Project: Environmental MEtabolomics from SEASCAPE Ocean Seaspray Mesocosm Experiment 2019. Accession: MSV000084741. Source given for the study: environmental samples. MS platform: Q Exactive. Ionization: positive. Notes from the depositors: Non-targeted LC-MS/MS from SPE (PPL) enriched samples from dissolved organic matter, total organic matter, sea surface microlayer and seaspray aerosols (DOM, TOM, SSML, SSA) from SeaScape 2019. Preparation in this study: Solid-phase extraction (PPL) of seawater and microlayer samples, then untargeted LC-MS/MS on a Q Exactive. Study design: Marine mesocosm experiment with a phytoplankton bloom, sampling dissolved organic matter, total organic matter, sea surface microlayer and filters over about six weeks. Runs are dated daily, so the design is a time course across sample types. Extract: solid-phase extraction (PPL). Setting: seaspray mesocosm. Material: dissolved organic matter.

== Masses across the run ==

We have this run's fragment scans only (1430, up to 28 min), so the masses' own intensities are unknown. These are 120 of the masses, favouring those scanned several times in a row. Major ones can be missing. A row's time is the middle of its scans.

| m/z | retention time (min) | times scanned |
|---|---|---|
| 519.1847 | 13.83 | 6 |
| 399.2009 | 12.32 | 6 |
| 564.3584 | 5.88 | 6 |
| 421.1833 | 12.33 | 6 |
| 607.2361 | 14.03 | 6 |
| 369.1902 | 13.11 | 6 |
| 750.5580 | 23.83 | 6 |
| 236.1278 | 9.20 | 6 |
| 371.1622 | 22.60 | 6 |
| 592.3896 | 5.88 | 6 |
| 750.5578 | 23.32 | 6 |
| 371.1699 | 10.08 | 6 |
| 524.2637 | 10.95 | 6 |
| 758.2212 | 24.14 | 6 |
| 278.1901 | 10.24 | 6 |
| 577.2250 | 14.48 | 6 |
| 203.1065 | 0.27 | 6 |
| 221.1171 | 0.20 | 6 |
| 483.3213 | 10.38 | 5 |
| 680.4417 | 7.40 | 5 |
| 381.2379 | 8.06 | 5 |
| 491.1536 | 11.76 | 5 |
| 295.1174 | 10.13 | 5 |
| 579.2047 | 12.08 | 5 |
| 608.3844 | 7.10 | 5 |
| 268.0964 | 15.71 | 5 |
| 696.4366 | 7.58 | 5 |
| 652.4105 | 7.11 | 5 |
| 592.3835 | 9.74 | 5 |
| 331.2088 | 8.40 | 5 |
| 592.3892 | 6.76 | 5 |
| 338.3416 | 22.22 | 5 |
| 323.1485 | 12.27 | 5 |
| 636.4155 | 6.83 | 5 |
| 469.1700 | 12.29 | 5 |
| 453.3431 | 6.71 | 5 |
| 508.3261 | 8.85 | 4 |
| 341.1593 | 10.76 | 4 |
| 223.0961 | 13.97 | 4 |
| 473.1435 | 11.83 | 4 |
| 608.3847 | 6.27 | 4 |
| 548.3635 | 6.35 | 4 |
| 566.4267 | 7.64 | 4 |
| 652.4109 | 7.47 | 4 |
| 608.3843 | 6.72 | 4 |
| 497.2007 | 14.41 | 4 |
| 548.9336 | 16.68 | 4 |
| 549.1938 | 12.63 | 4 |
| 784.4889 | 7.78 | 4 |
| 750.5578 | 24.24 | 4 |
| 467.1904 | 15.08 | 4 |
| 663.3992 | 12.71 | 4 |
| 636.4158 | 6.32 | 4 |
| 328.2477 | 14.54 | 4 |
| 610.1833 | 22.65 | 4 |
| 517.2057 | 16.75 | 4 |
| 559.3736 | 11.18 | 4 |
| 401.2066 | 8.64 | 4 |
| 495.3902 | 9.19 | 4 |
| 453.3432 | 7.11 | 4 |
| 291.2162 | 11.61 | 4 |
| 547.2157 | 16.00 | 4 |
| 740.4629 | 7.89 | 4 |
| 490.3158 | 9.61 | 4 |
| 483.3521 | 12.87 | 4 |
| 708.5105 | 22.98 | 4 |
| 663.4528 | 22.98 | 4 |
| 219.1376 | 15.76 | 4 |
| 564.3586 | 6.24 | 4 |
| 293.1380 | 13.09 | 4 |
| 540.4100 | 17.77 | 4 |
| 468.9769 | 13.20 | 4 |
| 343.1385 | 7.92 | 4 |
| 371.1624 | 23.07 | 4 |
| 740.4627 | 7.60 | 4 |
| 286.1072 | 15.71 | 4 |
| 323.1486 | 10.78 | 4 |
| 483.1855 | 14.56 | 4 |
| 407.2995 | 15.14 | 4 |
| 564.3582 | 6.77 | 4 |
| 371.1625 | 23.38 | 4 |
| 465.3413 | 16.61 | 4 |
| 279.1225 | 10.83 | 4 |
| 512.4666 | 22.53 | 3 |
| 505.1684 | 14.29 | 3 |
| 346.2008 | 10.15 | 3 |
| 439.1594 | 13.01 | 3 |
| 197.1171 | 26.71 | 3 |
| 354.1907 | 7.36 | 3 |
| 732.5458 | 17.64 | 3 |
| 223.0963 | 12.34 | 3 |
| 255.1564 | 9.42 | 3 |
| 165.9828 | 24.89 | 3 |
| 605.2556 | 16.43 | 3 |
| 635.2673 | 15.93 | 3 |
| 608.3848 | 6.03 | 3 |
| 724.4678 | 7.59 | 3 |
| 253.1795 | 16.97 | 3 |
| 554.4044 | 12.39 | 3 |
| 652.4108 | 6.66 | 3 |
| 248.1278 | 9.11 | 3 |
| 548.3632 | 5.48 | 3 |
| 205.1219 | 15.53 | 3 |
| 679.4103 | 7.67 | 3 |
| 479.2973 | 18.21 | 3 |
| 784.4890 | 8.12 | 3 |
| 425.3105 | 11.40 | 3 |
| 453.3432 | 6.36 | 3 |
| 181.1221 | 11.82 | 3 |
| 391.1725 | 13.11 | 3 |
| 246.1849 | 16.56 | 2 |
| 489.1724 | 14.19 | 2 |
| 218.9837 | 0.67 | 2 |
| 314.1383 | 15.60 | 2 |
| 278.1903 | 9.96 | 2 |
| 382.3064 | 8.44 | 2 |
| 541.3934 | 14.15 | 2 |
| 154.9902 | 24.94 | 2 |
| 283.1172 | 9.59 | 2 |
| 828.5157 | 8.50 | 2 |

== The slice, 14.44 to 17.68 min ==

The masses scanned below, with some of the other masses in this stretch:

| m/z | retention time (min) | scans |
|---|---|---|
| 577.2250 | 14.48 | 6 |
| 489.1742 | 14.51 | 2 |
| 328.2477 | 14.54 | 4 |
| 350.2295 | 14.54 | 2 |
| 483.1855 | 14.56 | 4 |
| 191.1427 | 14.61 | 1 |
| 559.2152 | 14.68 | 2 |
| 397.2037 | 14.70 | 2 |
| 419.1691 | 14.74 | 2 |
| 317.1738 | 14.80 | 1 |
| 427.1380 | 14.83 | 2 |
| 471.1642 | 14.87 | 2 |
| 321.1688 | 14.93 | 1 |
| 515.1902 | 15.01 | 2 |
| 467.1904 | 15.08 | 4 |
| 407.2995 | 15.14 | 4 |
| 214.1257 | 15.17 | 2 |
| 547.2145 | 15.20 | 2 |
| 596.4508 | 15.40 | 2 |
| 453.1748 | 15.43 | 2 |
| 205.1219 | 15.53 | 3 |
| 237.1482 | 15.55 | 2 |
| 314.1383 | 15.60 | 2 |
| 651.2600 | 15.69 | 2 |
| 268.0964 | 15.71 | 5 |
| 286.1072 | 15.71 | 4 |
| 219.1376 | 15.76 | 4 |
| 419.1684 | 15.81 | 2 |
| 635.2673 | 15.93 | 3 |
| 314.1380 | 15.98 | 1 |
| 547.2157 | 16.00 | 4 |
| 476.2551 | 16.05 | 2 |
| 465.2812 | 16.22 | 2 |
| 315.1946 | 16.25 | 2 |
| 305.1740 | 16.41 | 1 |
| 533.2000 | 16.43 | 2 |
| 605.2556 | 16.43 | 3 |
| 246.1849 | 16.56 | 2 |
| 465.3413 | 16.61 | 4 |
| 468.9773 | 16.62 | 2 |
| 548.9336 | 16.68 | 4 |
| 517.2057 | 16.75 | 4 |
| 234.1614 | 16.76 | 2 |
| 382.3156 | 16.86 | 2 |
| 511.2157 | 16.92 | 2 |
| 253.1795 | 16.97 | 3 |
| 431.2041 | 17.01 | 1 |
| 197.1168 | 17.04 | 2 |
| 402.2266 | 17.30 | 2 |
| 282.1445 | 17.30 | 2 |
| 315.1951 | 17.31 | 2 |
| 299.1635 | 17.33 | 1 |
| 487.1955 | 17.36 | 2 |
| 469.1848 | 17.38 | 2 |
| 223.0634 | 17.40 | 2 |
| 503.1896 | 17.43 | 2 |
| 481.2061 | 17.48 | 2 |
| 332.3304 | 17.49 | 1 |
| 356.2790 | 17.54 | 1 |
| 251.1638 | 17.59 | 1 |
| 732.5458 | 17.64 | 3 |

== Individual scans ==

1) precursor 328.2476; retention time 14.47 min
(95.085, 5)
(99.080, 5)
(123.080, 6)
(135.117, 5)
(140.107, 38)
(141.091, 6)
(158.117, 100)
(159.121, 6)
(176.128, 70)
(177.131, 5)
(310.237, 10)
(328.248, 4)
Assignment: Level 2: C18H33NO4 | [M+H]+ | CC(C)CC1NC(=O)CCCCCCCC(C)OC(=O)CC1O.
Peak formulas, by exact mass: 123.080 C8H11O+ | 135.117 C10H15+ | 140.107 C8H14NO+ | 158.117 C8H16NO2+ | 176.128 C8H18NO3+ | 310.237 C18H32NO3+ | 328.248 C18H34NO4+ (precursor)

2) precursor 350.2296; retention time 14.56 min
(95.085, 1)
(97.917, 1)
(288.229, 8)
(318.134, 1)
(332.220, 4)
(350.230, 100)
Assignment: Comes out with scan 1, and together they fit one molecule, C18H33NO4, as [M+H]+ there and [M+Na]+ here. That would make the ion C18H33NNaO4+.
Peak formulas, by exact mass: 95.085 C7H11+ | 288.229 C17H31NNaO+ | 332.220 C18H31NNaO3+ | 350.230 C18H33NNaO4+ (precursor)

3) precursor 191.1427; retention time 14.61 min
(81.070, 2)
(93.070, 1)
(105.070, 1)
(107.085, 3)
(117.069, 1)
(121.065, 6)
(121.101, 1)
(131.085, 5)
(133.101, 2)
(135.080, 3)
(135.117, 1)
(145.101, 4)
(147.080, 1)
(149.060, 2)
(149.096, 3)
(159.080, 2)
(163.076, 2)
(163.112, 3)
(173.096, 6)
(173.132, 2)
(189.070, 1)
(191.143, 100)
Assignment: Ion formula C13H19O+; adduct and structure open. (p = 1.00).
Peak formulas, by exact mass: 81.070 C6H9+ | 93.070 C7H9+ | 105.070 C8H9+ | 107.085 C8H11+ | 117.069 C9H9+ | 121.065 C8H9O+ | 121.101 C9H13+ | 131.085 C10H11+ | 133.101 C10H13+ | 135.080 C9H11O+ | 135.117 C10H15+ | 145.101 C11H13+ | 147.080 C10H11O+ | 149.096 C10H13O+ | 163.112 C11H15O+ | 173.132 C13H17+ | 191.143 C13H19O+ (precursor)

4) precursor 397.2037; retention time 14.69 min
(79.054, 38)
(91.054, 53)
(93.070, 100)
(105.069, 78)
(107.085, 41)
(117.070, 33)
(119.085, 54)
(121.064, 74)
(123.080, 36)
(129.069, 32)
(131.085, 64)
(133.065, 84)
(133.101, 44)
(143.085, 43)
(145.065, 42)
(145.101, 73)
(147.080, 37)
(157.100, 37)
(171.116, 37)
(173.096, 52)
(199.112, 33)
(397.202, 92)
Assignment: Low-mass fragments fit 171.116 C13H15+, 145.101 C11H13+, 143.085 C11H11+, 133.101 C10H13+, 131.085 C10H11+, 129.069 C10H9+, 123.080 C8H11O+, 121.064 C8H9O+, 119.085 C9H11+, 117.070 C9H9+, 107.085 C8H11+, 105.069 C8H9+, 93.070 C7H9+, 91.054 C7H7+, 79.054 C6H7+. Commonly read as 91.054 (benzyl or tropylium), though other structures fit. Ranked ion formulas (unconfirmed): C21H33O5S+ 0.36.

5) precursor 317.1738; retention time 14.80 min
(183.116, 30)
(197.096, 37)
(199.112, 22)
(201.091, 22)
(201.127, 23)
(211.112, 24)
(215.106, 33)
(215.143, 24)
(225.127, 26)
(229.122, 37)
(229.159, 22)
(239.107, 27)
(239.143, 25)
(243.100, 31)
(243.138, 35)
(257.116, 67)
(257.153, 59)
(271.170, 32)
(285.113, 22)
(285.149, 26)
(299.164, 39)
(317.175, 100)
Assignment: Ion formula C19H25O4+; adduct and structure open. (p = 1.00).
Peak formulas, by exact mass: 183.116 C14H15+ | 197.096 C14H13O+ | 199.112 C14H15O+ | 201.091 C13H13O2+ | 201.127 C14H17O+ | 211.112 C15H15O+ | 215.106 C14H15O2+ | 215.143 C15H19O+ | 225.127 C16H17O+ | 229.122 C15H17O2+ | 229.159 C16H21O+ | 239.107 C16H15O2+ | 239.143 C17H19O+ | 243.138 C16H19O2+ | 257.153 C17H21O2+ | 271.170 C18H23O2+ | 285.149 C18H21O3+ | 299.164 C19H23O3+ | 317.175 C19H25O4+ (precursor)

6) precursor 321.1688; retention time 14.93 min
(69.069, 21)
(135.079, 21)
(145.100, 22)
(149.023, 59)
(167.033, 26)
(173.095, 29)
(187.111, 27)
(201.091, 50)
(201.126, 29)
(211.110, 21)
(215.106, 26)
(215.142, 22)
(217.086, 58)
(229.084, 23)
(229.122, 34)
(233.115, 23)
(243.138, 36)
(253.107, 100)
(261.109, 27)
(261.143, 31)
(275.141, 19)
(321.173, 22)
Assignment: Best ion formula, uncertain: C18H25O5+. (p = 0.79).
Peak formulas, by exact mass: 69.069 C5H9+ | 135.079 C9H11O+ | 145.100 C11H13+ | 149.023 C8H5O3+ | 167.033 C8H7O4+ | 173.095 C12H13O+ | 187.111 C13H15O+ | 201.091 C13H13O2+ | 215.106 C14H15O2+ | 215.142 C15H19O+ | 217.086 C13H13O3+ | 229.122 C15H17O2+ | 243.138 C16H19O2+ | 253.107 C13H17O5+ | 321.173 C18H25O5+ (precursor)

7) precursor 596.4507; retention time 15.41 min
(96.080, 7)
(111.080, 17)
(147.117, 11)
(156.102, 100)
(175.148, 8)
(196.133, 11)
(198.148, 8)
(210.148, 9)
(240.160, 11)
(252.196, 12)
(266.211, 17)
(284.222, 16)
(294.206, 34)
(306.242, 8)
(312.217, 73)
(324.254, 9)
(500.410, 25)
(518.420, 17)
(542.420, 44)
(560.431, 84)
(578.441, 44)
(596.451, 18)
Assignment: Ion formula C34H62NO7+; adduct and structure open. (p = 0.91).
Peak formulas, by exact mass: 96.080 C6H10N+ | 111.080 C7H11O+ | 147.117 C11H15+ | 156.102 C8H14NO2+ | 175.148 C13H19+ | 196.133 C11H18NO2+ | 198.148 C11H20NO2+ | 210.148 C12H20NO2+ | 240.160 C13H22NO3+ | 252.196 C15H26NO2+ | 266.211 C16H28NO2+ | 284.222 C16H30NO3+ | 294.206 C17H28NO3+ | 306.242 C19H32NO2+ | 312.217 C17H30NO4+ | 500.410 C32H54NO3+ | 518.420 C32H56NO4+ | 542.420 C34H56NO4+ | 560.431 C34H58NO5+ | 578.441 C34H60NO6+ | 596.451 C34H62NO7+ (precursor)

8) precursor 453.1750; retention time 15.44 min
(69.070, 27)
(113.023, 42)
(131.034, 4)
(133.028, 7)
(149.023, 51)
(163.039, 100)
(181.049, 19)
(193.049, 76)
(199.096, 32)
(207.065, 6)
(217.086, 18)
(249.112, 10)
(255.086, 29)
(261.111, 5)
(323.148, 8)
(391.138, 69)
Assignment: Likely formula C22H28O10 ([M+H]+, ion C22H29O10+). (p = 0.96).
Peak formulas, by exact mass: 69.070 C5H9+ | 113.023 C5H5O3+ | 131.034 C5H7O4+ | 133.028 C8H5O2+ | 149.023 C8H5O3+ | 163.039 C9H7O3+ | 181.049 C9H9O4+ | 193.049 C10H9O4+ | 199.096 C10H15O4+ | 207.065 C11H11O4+ | 217.086 C13H13O3+ | 249.112 C14H17O4+ | 255.086 C12H15O6+ | 261.111 C15H17O4+ | 323.148 C17H23O6+ | 391.138 C20H23O8+

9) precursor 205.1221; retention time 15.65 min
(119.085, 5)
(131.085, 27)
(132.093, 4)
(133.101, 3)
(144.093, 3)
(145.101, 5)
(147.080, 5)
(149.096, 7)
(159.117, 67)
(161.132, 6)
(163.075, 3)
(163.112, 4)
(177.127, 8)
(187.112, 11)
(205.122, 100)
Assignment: Ion formula C13H17O2+; adduct and structure open. (p = 1.00).
Peak formulas, by exact mass: 119.085 C9H11+ | 131.085 C10H11+ | 133.101 C10H13+ | 145.101 C11H13+ | 147.080 C10H11O+ | 149.096 C10H13O+ | 159.117 C12H15+ | 161.132 C12H17+ | 163.075 C10H11O2+ | 163.112 C11H15O+ | 177.127 C12H17O+ | 187.112 C13H15O+ | 205.122 C13H17O2+ (precursor)

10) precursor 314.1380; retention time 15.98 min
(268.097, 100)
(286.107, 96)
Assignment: [M+H]+ of C18H19NO4, probably Coumarin 314, CCOC(=O)c1cc2cc3c4c(c2oc1=O)CCCN4CCC3. (p = 0.87). Likely class: Coumarins and derivatives.
Possible structures for C18H19NO4 [M+H]+ (probability): Coumarin 314, CCOC(=O)c1cc2cc3c4c(c2oc1=O)CCCN4CCC3 0.87 | other 0.13
Peak formulas, by exact mass: 268.097 C16H14NO3+ | 286.107 C16H16NO4+

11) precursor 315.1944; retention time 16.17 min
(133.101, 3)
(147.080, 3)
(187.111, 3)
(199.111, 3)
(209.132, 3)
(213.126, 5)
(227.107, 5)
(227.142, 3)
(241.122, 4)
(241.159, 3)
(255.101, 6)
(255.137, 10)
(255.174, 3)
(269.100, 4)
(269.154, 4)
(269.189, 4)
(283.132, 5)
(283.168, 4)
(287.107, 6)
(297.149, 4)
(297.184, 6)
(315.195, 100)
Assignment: Ion formula C20H27O3+; adduct and structure open. (p = 0.99).
Peak formulas, by exact mass: 133.101 C10H13+ | 147.080 C10H11O+ | 187.111 C13H15O+ | 199.111 C14H15O+ | 209.132 C16H17+ | 213.126 C15H17O+ | 227.107 C15H15O2+ | 227.142 C16H19O+ | 241.122 C16H17O2+ | 241.159 C17H21O+ | 255.137 C17H19O2+ | 255.174 C18H23O+ | 269.154 C18H21O2+ | 269.189 C19H25O+ | 283.168 C19H23O2+ | 297.184 C20H25O2+ | 315.195 C20H27O3+ (precursor)

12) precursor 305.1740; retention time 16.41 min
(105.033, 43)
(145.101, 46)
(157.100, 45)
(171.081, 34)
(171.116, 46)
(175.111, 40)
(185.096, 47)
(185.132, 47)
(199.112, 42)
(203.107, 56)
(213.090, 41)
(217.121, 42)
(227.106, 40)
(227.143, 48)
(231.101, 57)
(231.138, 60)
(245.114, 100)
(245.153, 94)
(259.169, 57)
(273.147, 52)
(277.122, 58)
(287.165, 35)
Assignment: Ion formula C18H25O4+; adduct and structure open. (p = 0.97).
Peak formulas, by exact mass: 105.033 C7H5O+ | 145.101 C11H13+ | 157.100 C12H13+ | 171.081 C12H11O+ | 171.116 C13H15+ | 175.111 C12H15O+ | 185.096 C13H13O+ | 185.132 C14H17+ | 199.112 C14H15O+ | 203.107 C13H15O2+ | 217.121 C14H17O2+ | 227.106 C15H15O2+ | 227.143 C16H19O+ | 231.101 C14H15O3+ | 231.138 C15H19O2+ | 245.153 C16H21O2+ | 259.169 C17H23O2+ | 287.165 C18H23O3+

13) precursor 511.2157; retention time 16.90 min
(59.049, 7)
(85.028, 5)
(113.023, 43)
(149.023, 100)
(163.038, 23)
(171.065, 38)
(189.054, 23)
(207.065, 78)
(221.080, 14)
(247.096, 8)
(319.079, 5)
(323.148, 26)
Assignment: Low-mass fragments fit 171.065 C8H11O4+, 113.023 C5H5O3+, 59.049 C3H7O+. Ranked ion formulas (unconfirmed): C25H35O11+ 0.27.

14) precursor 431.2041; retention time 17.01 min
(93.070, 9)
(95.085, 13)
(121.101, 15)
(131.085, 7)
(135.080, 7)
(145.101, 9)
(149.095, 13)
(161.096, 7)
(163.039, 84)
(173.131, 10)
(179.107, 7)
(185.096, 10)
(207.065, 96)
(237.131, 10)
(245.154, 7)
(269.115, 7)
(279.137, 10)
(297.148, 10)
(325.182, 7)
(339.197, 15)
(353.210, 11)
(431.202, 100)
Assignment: Low-mass fragments fit 149.095 C10H13O+, 145.101 C11H13+, 135.080 C9H11O+, 131.085 C10H11+, 121.101 C9H13+, 95.085 C7H11+, 93.070 C7H9+.

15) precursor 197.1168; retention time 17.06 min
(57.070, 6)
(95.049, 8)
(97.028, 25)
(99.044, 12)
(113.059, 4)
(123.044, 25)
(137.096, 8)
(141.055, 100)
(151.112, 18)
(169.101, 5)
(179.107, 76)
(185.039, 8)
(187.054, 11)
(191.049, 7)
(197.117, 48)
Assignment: Ion formula C11H17O3+; adduct and structure open. (p = 1.00).
Peak formulas, by exact mass: 57.070 C4H9+ | 95.049 C6H7O+ | 97.028 C5H5O2+ | 99.044 C5H7O2+ | 113.059 C6H9O2+ | 123.044 C7H7O2+ | 137.096 C9H13O+ | 141.055 C7H9O3+ | 151.112 C10H15O+ | 179.107 C11H15O2+ | 197.117 C11H17O3+ (precursor)

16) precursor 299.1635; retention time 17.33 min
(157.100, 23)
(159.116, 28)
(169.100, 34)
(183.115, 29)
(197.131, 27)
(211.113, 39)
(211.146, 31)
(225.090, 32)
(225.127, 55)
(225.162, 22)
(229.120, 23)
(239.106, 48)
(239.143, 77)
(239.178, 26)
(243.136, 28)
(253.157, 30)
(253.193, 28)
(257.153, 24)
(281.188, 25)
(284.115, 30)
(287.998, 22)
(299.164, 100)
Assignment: Ion formula C19H23O3+; adduct and structure open.

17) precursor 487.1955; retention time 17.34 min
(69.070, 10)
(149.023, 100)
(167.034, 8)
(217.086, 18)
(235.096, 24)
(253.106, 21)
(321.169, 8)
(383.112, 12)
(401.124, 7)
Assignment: Ion formula C26H31O9+; adduct and structure open. (p = 0.94).
Peak formulas, by exact mass: 69.070 C5H9+ | 149.023 C8H5O3+ | 167.034 C8H7O4+ | 217.086 C13H13O3+ | 235.096 C13H15O4+ | 253.106 C13H17O5+ | 321.169 C18H25O5+ | 383.112 C21H19O7+

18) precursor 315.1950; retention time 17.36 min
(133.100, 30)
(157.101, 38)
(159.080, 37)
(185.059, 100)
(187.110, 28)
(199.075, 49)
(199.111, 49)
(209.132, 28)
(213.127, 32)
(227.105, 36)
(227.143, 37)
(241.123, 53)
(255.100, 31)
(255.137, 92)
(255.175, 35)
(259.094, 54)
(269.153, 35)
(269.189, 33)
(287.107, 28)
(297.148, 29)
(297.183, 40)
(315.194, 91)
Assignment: Ion formula C20H27O3+; adduct and structure open. (p = 0.99).
Peak formulas, by exact mass: 133.100 C10H13+ | 157.101 C12H13+ | 159.080 C11H11O+ | 185.059 C12H9O2+ | 199.075 C13H11O2+ | 199.111 C14H15O+ | 209.132 C16H17+ | 213.127 C15H17O+ | 227.105 C15H15O2+ | 227.143 C16H19O+ | 241.123 C16H17O2+ | 255.137 C17H19O2+ | 255.175 C18H23O+ | 269.153 C18H21O2+ | 269.189 C19H25O+ | 297.183 C20H25O2+ | 315.194 C20H27O3+ (precursor)

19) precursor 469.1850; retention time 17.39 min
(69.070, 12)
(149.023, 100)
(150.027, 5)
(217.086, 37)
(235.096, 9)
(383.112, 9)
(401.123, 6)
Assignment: Best ion formula, uncertain: C26H29O8+. (p = 0.58).
Peak formulas, by exact mass: 69.070 C5H9+ | 149.023 C8H5O3+ | 217.086 C13H13O3+ | 235.096 C13H15O4+ | 383.112 C21H19O7+ | 401.123 C21H21O8+

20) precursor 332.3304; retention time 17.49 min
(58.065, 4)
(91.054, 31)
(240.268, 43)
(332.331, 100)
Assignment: [M]+ of C23H42N: Benzyl-dimethyl-tetradecylammonium, CCCCCCCCCCCCCC[N+](C)(C)Cc1ccccc1, or an isomer much like it. (p = 0.95). Likely class: Benzene and substituted derivatives.
Peak formulas, by exact mass: 58.065 C3H8N+ | 91.054 C7H7+ | 240.268 C16H34N+ | 332.331 C23H42N+ (precursor)

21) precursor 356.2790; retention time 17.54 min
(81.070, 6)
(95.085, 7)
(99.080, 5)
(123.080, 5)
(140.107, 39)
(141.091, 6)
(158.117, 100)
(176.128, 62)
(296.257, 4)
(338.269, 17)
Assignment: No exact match. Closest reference: a known compound, CC(C)CC1NC(=O)CCCCCCCC(C)OC(=O)CC1O ([M+H]+ 328.2482), shifted by +28.0313 (+C2H4). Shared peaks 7, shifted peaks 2. Likely C20H37NO4, observed as [M+H]+. Treat the relationship as a lead only.
Peak formulas, by exact mass: 123.080 C8H11O+ | 140.107 C8H14NO+ | 158.117 C8H16NO2+ | 176.128 C8H18NO3+ | 338.269 C20H36NO3+

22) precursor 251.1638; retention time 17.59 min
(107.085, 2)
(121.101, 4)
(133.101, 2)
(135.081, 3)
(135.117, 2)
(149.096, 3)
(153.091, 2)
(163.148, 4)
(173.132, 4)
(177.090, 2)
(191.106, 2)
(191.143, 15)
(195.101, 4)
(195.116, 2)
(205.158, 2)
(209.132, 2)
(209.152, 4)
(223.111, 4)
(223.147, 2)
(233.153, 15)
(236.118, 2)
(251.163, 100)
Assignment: Likely formula C15H22O3 ([M+H]+, ion C15H23O3+). (p = 0.93).
Peak formulas, by exact mass: 107.085 C8H11+ | 121.101 C9H13+ | 133.101 C10H13+ | 135.081 C9H11O+ | 135.117 C10H15+ | 149.096 C10H13O+ | 153.091 C9H13O2+ | 163.148 C12H19+ | 173.132 C13H17+ | 177.090 C11H13O2+ | 191.106 C12H15O2+ | 191.143 C13H19O+ | 195.101 C11H15O3+ | 205.158 C14H21O+ | 209.152 C13H21O2+ | 233.153 C15H21O2+ | 251.163 C15H23O3+ (precursor)

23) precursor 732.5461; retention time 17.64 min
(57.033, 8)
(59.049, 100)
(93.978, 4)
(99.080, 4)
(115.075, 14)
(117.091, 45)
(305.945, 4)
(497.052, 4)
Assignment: C36H74O13, seen as [M+NH4]+; assigned to PPG (12), CC(O)COC(C)COC(C)COC(C)COC(C)COC(C)COC(C)COC(C)COC(C)COC(C)COC(C)COC(C)CO. (p = 0.92). Likely class: Organooxygen compounds.
Possible structures for C36H74O13 [M+NH4]+ (probability): PPG (12), CC(O)COC(C)COC(C)COC(C)COC(C)COC(C)COC(C)COC(C)COC(C)COC(C)COC(C)COC(C)CO 0.92 | other 0.08
Peak formulas, by exact mass: 57.033 C3H5O+ | 59.049 C3H7O+ | 99.080 C6H11O+ | 115.075 C6H11O2+ | 117.091 C6H13O2+

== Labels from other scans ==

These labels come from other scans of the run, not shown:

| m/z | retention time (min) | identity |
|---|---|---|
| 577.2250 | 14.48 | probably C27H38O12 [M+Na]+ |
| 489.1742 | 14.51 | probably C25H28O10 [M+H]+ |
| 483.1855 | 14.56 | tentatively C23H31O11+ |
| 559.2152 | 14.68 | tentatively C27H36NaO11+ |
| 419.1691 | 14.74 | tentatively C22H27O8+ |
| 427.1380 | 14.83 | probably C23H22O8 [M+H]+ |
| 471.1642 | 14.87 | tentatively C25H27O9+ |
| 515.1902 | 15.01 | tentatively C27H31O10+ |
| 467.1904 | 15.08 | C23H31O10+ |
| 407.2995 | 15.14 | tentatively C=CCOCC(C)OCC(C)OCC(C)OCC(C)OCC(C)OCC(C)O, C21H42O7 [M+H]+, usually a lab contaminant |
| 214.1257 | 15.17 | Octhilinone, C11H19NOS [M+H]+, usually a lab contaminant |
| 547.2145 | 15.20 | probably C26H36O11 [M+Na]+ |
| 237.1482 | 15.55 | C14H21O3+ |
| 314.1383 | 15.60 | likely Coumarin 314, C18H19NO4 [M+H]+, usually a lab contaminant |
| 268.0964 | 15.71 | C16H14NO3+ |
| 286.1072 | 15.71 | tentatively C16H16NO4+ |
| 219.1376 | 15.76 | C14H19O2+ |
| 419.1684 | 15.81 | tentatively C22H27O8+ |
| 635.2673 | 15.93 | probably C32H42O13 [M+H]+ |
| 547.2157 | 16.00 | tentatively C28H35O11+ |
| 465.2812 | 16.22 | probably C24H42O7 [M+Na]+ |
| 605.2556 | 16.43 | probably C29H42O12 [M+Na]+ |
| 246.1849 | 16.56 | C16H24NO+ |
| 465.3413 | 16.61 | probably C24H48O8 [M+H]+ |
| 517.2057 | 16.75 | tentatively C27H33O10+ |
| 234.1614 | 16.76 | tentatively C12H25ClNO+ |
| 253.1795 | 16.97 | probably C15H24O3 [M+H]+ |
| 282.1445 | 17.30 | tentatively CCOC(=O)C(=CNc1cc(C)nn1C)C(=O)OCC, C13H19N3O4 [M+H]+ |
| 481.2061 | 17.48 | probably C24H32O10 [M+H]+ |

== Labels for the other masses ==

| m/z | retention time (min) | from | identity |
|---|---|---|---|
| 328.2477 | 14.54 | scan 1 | putatively CC(C)CC1NC(=O)CCCCCCCC(C)OC(=O)CC1O, C18H33NO4 [M+H]+ |
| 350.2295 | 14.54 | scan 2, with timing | probably [M+Na]+ of the molecule that gives 328.2477 (putatively CC(C)CC1NC(=O)CCCCCCCC(C)OC(=O)CC1O) |
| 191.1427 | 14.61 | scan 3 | C13H19O+ |
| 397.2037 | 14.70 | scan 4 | no label |
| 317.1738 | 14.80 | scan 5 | C19H25O4+ |
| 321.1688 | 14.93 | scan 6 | tentatively C18H25O5+ |
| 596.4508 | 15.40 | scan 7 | C34H62NO7+ |
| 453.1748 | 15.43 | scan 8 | probably C22H28O10 [M+H]+ |
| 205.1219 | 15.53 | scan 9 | C13H17O2+ |
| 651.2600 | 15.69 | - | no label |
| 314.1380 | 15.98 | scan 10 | likely Coumarin 314, C18H19NO4 [M+H]+, usually a lab contaminant |
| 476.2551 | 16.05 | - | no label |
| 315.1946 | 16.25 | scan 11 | C20H27O3+ |
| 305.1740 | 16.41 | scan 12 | C18H25O4+ |
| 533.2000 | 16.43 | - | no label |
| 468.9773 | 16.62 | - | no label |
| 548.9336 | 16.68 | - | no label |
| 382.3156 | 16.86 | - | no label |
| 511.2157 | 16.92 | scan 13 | no label |
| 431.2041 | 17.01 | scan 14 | no label |
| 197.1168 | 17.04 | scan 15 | C11H17O3+ |
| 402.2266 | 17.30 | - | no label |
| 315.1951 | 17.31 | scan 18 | C20H27O3+ |
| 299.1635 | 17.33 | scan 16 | probably C19H23O3+ |
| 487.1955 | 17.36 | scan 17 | C26H31O9+ |
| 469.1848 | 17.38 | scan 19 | tentatively C26H29O8+ |
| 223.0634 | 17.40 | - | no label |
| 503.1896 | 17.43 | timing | probably [M+Na]+ of the molecule that gives 481.2061 (C24H32O10) |
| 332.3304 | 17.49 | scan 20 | Benzyl-dimethyl-tetradecylammonium or an isomer, C23H42N [M]+, usually a lab contaminant |
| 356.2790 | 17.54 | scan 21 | probably C20H37NO4 [M+H]+ |
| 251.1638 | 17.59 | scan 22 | probably C15H22O3 [M+H]+ |
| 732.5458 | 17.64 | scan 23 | PPG (12), C36H74O13 [M+NH4]+, usually a lab contaminant |

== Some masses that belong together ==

- At 14.54 min, 2 masses probably come from one molecule, putatively CC(C)CC1NC(=O)CCCCCCCC(C)OC(=O)CC1O (C18H33NO4): 328.2477 [M+H]+ and 350.2295 [M+Na]+.
- At 17.48 min, 2 masses probably come from one molecule, C24H32O10: 481.2061 [M+H]+ and 503.1896 [M+Na]+.